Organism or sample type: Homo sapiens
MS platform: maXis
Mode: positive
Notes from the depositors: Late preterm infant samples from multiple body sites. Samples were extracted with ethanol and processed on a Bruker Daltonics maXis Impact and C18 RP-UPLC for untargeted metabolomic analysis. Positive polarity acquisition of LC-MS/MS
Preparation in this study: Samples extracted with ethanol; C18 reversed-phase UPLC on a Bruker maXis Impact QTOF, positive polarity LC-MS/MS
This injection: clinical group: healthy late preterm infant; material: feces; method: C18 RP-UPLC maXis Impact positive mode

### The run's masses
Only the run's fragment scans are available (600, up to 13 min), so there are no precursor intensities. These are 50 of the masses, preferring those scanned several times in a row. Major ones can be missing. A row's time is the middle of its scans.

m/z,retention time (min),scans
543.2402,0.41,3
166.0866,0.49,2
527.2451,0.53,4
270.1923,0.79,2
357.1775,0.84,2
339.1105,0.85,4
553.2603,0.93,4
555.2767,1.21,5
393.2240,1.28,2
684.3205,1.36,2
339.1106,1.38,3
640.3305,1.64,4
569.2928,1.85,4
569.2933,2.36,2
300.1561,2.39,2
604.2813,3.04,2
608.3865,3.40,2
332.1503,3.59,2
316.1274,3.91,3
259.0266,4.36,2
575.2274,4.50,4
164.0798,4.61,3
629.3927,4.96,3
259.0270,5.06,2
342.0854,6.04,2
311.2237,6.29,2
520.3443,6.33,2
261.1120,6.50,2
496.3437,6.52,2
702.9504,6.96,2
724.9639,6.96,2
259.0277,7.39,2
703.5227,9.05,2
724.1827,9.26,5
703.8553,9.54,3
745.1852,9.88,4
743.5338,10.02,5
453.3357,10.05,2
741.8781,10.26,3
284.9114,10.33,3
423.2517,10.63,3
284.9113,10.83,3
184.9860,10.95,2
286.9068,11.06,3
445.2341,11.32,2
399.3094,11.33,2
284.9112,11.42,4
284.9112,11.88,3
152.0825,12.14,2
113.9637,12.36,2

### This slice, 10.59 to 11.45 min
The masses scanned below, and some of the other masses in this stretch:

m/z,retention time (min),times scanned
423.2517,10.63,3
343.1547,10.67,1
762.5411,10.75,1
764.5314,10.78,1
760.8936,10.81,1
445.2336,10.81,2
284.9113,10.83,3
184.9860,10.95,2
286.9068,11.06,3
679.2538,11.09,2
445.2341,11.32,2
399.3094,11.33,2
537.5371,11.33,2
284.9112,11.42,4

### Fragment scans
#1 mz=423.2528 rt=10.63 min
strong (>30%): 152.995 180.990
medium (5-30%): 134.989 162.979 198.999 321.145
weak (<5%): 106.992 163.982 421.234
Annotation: [M+H]+ of C20H39O7P; best candidate, uncertain: dibutyl 2-dibutoxyphosphorylbutanedioate, CCCCOC(=O)CC(C(=O)OCCCC)P(=O)(OCCCC)OCCCC. A better scan would help confirm this.
Structure candidates for C20H39O7P [M+H]+, most likely first: dibutyl 2-dibutoxyphosphorylbutanedioate, CCCCOC(=O)CC(C(=O)OCCCC)P(=O)(OCCCC)OCCCC (0.56); something else (0.44)
Peaks: 152.995: C3H6O5P+; 162.979: C4H4O5P+; 180.990: C4H6O6P+; 198.999: C4H8O7P+; 321.145: C14H26O6P+

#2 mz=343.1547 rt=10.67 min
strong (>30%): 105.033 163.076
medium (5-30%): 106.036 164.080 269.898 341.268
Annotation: [M+H]+ of C20H22O5; best candidate, uncertain: Di(propylene glycol) dibenzoate, CC(COCC(C)OC(=O)c1ccccc1)OC(=O)c1ccccc1. Likely class: Benzene and substituted derivatives.
Structure candidates for C20H22O5 [M+H]+, most likely first: Di(propylene glycol) dibenzoate, CC(COCC(C)OC(=O)c1ccccc1)OC(=O)c1ccccc1 (0.60); 2-(2-benzoyloxypropoxy)propyl benzoate, CC(COC(=O)c1ccccc1)OCC(C)OC(=O)c1ccccc1 (0.11); 3-(3-benzoyloxypropoxy)propyl benzoate, O=C(OCCCOCCCOC(=O)c1ccccc1)c1ccccc1 (0.10); 2-(1-benzoyloxypropan-2-yloxy)propyl benzoate, CC(COC(=O)c1ccccc1)OC(C)COC(=O)c1ccccc1 (0.09); something else (0.10)
Peaks: 105.033: C7H5O+; 163.076: C10H11O2+

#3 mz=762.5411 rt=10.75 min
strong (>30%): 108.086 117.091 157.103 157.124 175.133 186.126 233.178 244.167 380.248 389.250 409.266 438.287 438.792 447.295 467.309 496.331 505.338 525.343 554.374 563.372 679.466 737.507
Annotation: No formula scored well. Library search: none.

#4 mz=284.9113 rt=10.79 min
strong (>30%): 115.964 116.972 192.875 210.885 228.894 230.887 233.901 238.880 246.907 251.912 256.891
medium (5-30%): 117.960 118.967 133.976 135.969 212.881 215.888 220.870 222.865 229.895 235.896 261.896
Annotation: Reads as inorganic or metal-containing ion.

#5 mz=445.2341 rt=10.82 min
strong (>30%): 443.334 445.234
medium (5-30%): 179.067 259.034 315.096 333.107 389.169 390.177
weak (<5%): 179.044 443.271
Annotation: Ion formula probably C20H39NaO7P+.

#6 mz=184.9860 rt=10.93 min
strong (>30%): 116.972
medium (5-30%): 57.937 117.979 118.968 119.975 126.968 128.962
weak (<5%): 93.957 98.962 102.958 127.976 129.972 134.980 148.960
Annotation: Reads as inorganic or metal-containing ion.

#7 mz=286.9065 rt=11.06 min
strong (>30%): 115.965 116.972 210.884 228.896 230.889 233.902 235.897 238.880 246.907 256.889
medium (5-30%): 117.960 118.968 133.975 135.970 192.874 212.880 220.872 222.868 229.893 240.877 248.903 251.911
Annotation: Reads as inorganic or metal-containing ion.

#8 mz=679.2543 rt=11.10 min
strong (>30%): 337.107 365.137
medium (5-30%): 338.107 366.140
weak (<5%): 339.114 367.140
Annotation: Tentative formulas, best first: C40H39O10+ 0.15. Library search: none.

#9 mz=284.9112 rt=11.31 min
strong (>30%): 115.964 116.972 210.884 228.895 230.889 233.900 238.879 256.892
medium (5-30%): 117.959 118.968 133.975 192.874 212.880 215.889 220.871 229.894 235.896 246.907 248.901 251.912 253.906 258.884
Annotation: Reads as inorganic or metal-containing ion.

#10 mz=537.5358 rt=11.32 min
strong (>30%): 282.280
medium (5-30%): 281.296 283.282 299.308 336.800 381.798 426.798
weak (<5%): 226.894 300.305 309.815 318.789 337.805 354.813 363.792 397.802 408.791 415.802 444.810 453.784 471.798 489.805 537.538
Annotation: Tentatively N-[2-(hexadecanoylamino)ethyl]hexadecanamide, CCCCCCCCCCCCCCCC(=O)NCCNC(=O)CCCCCCCCCCCCCCC or a related isomer (C34H68N2O2, [M+H]+). Likely class: Fatty Acyls.
Peaks: 281.296: C18H37N2+; 282.280: C18H36NO+; 299.308: C18H39N2O+; 537.538: C34H69N2O2+ precursor

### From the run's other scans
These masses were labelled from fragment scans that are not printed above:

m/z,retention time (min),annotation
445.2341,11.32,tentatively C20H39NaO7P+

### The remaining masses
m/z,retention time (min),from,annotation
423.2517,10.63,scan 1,"tentatively dibutyl 2-dibutoxyphosphorylbutanedioate, C20H39O7P [M+H]+, usually a lab contaminant"
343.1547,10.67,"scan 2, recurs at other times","tentatively Di(propylene glycol) dibenzoate, C20H22O5 [M+H]+, usually a lab contaminant (perhaps background, or a peak's tail)"
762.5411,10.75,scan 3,unknown
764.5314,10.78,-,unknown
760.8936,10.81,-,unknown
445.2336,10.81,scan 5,tentatively C20H39NaO7P+
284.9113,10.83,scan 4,probably an inorganic or metal-containing ion
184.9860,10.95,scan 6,probably an inorganic or metal-containing ion
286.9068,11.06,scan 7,probably an inorganic or metal-containing ion
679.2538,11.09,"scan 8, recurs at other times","unknown (perhaps background, or a peak's tail)"
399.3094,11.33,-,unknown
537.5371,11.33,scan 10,"tentatively N-[2-(hexadecanoylamino)ethyl]hexadecanamide or an isomer, C34H68N2O2 [M+H]+, usually a lab contaminant"
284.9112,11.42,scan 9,probably an inorganic or metal-containing ion